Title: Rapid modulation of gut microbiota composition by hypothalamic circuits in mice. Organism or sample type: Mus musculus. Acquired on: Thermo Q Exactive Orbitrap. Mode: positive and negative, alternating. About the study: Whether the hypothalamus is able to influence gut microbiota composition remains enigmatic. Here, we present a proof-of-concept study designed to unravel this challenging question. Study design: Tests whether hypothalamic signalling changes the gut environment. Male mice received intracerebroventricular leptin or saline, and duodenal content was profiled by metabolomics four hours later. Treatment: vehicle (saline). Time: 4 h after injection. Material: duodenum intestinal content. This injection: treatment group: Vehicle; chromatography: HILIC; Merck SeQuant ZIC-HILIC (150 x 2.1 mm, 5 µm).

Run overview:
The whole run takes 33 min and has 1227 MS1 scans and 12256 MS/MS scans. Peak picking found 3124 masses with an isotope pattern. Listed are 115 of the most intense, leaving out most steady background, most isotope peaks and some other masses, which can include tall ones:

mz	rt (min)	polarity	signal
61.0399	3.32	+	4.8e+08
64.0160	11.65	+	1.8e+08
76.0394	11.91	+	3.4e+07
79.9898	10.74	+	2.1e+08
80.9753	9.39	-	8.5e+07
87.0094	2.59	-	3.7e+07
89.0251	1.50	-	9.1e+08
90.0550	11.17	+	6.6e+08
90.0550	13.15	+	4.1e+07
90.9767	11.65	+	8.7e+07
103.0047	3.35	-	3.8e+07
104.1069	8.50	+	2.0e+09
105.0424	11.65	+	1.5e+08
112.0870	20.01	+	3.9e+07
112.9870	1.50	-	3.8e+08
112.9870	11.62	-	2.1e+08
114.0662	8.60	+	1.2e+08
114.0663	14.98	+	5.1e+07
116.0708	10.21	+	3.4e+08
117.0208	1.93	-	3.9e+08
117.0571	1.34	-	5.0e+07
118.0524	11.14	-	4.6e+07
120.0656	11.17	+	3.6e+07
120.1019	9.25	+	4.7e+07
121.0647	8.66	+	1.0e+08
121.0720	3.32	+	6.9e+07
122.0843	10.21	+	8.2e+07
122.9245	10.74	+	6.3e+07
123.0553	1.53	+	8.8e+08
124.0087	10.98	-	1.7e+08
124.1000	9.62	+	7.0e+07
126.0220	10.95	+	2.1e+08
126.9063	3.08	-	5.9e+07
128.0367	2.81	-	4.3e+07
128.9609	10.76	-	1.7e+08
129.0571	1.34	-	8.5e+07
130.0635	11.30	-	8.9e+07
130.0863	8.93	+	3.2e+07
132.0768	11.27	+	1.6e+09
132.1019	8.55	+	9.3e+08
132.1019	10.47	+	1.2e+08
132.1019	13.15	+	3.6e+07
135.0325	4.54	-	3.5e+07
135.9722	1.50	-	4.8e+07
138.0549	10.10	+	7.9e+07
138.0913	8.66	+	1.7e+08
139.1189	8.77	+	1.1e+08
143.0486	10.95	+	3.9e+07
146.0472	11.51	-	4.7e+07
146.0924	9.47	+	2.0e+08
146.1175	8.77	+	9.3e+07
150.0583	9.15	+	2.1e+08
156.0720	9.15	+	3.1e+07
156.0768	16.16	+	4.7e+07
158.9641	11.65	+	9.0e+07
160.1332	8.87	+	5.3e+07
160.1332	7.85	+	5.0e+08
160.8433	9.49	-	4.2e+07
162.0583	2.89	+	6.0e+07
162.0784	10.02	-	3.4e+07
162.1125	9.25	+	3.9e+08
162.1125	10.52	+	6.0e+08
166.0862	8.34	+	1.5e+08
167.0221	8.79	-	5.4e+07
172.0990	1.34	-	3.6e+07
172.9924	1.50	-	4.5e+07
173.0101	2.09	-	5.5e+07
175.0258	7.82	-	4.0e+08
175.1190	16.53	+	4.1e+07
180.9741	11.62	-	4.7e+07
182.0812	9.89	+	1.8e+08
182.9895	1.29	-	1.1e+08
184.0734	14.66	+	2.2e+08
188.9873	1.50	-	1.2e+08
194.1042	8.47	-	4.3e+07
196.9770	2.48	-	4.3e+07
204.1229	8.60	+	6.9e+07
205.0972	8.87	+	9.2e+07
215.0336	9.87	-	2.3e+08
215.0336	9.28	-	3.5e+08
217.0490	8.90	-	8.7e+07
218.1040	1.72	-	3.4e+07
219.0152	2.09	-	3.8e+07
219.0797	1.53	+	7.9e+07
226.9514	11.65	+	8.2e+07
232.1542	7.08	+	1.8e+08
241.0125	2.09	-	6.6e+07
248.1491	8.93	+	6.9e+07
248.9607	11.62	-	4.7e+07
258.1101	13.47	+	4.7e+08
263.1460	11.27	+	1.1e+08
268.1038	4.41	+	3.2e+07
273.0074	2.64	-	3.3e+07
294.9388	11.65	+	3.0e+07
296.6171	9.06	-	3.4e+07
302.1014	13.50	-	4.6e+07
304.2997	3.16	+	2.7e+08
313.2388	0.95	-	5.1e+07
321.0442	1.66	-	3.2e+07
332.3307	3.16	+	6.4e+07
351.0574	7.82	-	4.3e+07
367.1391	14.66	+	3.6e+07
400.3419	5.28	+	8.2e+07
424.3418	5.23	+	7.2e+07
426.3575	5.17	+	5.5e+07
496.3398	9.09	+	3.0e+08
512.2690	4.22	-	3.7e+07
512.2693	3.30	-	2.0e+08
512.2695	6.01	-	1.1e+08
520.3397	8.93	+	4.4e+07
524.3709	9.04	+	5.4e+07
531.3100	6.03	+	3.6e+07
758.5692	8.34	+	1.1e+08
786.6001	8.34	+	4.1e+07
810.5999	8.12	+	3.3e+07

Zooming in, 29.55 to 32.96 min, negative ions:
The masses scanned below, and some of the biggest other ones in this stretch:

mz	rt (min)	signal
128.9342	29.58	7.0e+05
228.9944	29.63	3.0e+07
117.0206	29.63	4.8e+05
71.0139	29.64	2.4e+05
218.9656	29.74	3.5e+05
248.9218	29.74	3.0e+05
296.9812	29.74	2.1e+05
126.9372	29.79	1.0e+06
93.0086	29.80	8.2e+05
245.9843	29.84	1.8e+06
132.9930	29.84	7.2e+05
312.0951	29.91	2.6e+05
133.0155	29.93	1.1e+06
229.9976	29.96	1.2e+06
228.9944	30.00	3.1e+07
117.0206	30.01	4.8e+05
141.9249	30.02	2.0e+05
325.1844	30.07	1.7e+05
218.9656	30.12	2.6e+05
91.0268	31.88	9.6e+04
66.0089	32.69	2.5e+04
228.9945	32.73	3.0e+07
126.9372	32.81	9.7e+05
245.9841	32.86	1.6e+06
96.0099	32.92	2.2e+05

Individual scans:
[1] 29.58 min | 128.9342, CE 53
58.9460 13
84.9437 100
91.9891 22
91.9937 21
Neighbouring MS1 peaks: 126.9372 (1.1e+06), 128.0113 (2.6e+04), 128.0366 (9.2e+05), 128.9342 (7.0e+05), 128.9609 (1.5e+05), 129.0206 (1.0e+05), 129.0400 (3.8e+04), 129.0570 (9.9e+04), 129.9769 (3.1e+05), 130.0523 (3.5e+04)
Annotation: Reads as inorganic or metal-containing ion. A better scan would help confirm this.

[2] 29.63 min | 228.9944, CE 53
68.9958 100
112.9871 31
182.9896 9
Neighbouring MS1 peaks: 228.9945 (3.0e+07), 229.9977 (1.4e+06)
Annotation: Ion formula probably C4H3F6O4-.
Peak assignments: 182.9896 = C3HF6O2- (CH2O2 lost) | 68.9958 = CF3- (C3H3F3O4 lost)

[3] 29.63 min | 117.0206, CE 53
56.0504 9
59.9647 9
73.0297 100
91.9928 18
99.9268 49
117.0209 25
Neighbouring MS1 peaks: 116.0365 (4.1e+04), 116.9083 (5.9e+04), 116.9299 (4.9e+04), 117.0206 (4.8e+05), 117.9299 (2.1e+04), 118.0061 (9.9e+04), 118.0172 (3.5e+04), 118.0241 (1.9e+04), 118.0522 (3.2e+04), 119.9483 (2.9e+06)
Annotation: Reads as inorganic or metal-containing ion. A better scan would help confirm this.

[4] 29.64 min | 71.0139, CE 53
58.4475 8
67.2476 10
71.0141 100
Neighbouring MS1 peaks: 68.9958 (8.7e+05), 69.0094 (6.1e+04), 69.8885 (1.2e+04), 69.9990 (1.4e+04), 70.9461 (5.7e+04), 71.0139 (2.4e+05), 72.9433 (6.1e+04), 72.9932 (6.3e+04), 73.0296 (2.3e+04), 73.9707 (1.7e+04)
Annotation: Composition C3H3O2-; not identified further. A better scan would help confirm this.

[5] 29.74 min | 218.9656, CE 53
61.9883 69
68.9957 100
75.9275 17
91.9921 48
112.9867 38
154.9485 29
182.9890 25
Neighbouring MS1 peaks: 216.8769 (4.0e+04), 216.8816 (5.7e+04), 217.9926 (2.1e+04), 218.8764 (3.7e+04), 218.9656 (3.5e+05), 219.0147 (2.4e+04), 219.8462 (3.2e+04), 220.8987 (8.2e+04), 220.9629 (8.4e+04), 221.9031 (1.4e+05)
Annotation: Ion formula probably C3H2ClF6O2-. A better scan would help confirm this.

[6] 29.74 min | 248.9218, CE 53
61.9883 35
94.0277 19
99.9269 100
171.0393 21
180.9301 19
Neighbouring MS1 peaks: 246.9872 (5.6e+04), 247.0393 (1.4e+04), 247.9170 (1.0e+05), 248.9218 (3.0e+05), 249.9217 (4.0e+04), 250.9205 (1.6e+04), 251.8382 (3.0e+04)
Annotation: Reads as inorganic or metal-containing ion. A better scan would help confirm this.

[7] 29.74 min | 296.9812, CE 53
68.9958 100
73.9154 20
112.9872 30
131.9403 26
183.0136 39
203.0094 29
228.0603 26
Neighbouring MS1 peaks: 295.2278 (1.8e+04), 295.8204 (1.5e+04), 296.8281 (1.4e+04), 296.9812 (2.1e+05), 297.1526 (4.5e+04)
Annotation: Ion formula probably C5H4F6NaO6-. This ion alone may not settle the call. Some main peaks are unassigned, so the spectrum may be mixed.

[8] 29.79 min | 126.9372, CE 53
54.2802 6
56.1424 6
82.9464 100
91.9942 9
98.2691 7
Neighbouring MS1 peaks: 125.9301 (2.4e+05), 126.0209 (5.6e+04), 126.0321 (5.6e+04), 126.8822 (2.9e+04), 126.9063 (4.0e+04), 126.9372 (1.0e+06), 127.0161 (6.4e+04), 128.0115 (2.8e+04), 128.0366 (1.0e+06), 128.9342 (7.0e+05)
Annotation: Reads as inorganic or metal-containing ion. A better scan would help confirm this.

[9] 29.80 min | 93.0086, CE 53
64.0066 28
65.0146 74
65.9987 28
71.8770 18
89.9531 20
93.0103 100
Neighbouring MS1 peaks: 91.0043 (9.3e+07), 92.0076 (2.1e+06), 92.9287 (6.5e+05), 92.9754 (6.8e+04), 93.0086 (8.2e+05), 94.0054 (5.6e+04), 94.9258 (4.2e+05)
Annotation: Mass differences fit HCN to 65.9987, CO to 65.0146. Formula: undetermined. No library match.

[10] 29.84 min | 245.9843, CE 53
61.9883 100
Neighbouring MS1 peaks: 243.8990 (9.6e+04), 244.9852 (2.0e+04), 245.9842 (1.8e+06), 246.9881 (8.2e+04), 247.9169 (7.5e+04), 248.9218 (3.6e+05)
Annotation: Tentative formulas, best first: C4H9NO7PS-, score 0.35. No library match.

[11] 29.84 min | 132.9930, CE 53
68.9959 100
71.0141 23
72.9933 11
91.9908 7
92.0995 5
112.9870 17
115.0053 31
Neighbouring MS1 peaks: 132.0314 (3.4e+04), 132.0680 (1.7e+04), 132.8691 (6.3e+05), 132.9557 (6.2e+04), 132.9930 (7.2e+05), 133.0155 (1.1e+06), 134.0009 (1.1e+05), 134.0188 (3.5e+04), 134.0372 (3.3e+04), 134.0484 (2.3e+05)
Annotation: Low-mass fragments fit 71.0141 C3H3O2-. Formula: undetermined. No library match. The spectrum may be mixed.

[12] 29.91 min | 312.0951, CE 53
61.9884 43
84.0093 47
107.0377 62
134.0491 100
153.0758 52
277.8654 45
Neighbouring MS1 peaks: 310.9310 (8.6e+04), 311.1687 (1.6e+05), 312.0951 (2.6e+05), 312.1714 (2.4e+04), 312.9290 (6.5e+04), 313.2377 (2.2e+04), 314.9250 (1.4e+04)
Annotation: Ion formula probably C11H14N5O6-.
Peak assignments: 134.0491 = C7H6N2O-• | 107.0377 = C6H5NO-• | 84.0093 = C3H2NO2-

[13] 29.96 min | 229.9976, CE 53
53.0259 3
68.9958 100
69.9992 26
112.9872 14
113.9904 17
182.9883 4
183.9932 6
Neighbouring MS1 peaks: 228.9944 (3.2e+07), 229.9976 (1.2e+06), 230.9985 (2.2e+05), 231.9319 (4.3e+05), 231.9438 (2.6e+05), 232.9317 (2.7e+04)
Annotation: Composition C4H3F6O4-; not identified further. What was isolated is the M+1 isotope of that ion.

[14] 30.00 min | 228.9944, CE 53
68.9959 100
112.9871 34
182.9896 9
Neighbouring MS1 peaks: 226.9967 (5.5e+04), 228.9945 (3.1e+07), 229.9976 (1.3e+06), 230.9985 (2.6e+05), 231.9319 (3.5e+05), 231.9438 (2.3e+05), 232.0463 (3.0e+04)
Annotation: Composition C4H3F6O4-; not identified further.
Peak assignments: 182.9896 = C3HF6O2- (CH2O2 lost) | 68.9959 = CF3- (C3H3F3O4 lost)

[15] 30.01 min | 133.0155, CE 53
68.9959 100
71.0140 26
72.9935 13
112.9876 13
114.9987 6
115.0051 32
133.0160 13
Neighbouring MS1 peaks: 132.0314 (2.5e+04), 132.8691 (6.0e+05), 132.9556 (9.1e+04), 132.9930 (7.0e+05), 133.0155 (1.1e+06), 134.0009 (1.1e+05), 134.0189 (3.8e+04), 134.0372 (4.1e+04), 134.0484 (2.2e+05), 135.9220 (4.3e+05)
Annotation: Ion formula probably C5HN4O-. A better scan would help confirm this. Some main peaks are unassigned, so the spectrum may be mixed. The spectrum may be mixed.

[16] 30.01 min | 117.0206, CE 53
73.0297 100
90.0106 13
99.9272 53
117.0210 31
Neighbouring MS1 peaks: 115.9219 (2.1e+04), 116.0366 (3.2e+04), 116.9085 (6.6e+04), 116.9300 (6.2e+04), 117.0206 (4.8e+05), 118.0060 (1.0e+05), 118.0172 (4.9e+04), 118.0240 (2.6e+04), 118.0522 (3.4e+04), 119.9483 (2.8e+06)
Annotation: Reads as inorganic or metal-containing ion. A better scan would help confirm this.

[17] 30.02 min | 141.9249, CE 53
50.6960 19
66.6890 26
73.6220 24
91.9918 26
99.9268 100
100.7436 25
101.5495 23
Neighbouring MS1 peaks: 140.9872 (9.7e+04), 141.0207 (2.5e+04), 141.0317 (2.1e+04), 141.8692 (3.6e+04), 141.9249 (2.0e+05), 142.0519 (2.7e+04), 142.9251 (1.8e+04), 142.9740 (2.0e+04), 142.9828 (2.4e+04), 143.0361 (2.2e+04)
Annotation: Reads as inorganic or metal-containing ion. A better scan would help confirm this.

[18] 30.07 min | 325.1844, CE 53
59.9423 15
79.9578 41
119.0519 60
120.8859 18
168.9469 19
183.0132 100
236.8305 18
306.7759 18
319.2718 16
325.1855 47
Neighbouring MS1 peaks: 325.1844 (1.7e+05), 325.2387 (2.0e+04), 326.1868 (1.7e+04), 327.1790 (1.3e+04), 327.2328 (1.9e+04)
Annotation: Composition C18H29O3S-; not identified further. A better scan would help confirm this.

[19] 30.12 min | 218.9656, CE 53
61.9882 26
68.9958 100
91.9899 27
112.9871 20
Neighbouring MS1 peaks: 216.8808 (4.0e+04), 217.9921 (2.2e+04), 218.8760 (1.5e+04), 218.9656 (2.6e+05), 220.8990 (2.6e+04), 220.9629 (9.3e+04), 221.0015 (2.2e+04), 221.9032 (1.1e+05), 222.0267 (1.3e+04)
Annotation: Ion formula probably C3H2ClF6O2-. A better scan would help confirm this.
Peak assignments: 68.9958 = CF3- (C2H2ClF3O2 lost)

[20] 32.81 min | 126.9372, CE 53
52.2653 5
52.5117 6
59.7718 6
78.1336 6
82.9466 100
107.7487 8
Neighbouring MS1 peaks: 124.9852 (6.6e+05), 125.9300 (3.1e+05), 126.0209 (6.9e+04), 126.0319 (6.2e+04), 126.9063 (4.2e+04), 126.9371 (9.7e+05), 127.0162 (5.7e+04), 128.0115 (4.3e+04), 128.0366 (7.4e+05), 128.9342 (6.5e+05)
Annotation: Reads as inorganic or metal-containing ion. A better scan would help confirm this.

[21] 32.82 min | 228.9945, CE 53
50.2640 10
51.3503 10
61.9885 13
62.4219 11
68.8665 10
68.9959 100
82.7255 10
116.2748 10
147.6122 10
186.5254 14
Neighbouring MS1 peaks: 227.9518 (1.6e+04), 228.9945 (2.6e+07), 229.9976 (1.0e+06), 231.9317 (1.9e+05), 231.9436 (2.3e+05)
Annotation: Composition C4H3F6O4-; not identified further. A better scan would help confirm this.
Peak assignments: 68.9959 = CF3- (C3H3F3O4 lost)

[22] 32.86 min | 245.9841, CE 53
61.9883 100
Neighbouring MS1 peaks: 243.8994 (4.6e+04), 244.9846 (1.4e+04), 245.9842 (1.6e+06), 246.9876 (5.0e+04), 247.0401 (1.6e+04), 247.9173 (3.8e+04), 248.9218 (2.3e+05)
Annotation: Tentative formulas, best first: C4H9NO7PS-, score 0.27. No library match.

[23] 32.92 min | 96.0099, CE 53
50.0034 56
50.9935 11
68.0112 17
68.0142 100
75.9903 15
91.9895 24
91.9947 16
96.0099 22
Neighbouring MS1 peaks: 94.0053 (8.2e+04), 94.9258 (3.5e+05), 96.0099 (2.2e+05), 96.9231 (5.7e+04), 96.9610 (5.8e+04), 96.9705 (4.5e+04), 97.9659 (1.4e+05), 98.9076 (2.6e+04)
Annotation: Mass differences fit CO to 68.0142, CH2O2 to 50.0034. Low-mass fragments fit 68.0142 C3H2NO-. Formula: undetermined. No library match.

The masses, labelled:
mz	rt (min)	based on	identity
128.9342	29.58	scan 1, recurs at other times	probably an inorganic or metal-containing ion (perhaps background, or a peak's tail)
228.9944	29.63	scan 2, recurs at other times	tentatively C4H3F6O4- (perhaps background, or a peak's tail)
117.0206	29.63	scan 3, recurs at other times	probably an inorganic or metal-containing ion (perhaps background, or a peak's tail)
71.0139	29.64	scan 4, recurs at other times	probably C3H3O2- (perhaps background, or a peak's tail)
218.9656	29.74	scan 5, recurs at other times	tentatively C3H2ClF6O2- (perhaps background, or a peak's tail)
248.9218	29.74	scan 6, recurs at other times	probably an inorganic or metal-containing ion (perhaps background, or a peak's tail)
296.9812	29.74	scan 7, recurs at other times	tentatively C5H4F6NaO6- (the spectrum may be mixed) (perhaps background, or a peak's tail)
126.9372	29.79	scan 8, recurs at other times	probably an inorganic or metal-containing ion (perhaps background, or a peak's tail)
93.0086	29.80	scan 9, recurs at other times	unlabelled (perhaps background, or a peak's tail)
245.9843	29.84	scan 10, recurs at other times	unlabelled (perhaps background, or a peak's tail)
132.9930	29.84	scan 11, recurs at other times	unlabelled (perhaps background, or a peak's tail)
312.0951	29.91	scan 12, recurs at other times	tentatively C11H14N5O6- (perhaps background, or a peak's tail)
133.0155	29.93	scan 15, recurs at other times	tentatively C5HN4O- (the spectrum may be mixed) (perhaps background, or a peak's tail)
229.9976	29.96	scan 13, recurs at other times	perhaps an isotope peak of C4H3F6O4- (perhaps background, or a peak's tail)
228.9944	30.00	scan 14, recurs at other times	C4H3F6O4- (perhaps background, or a peak's tail)
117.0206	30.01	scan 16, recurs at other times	probably an inorganic or metal-containing ion (perhaps background, or a peak's tail)
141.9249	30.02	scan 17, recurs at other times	probably an inorganic or metal-containing ion (perhaps background, or a peak's tail)
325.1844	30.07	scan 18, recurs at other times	probably C18H29O3S- (perhaps background, or a peak's tail)
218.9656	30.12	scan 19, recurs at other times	tentatively C3H2ClF6O2- (perhaps background, or a peak's tail)
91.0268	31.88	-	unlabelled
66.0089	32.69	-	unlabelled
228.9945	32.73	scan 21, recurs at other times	probably C4H3F6O4- (perhaps background, or a peak's tail)
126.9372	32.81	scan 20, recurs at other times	probably an inorganic or metal-containing ion (perhaps background, or a peak's tail)
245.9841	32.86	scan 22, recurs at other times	unlabelled (perhaps background, or a peak's tail)
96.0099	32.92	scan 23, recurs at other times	unlabelled (perhaps background, or a peak's tail)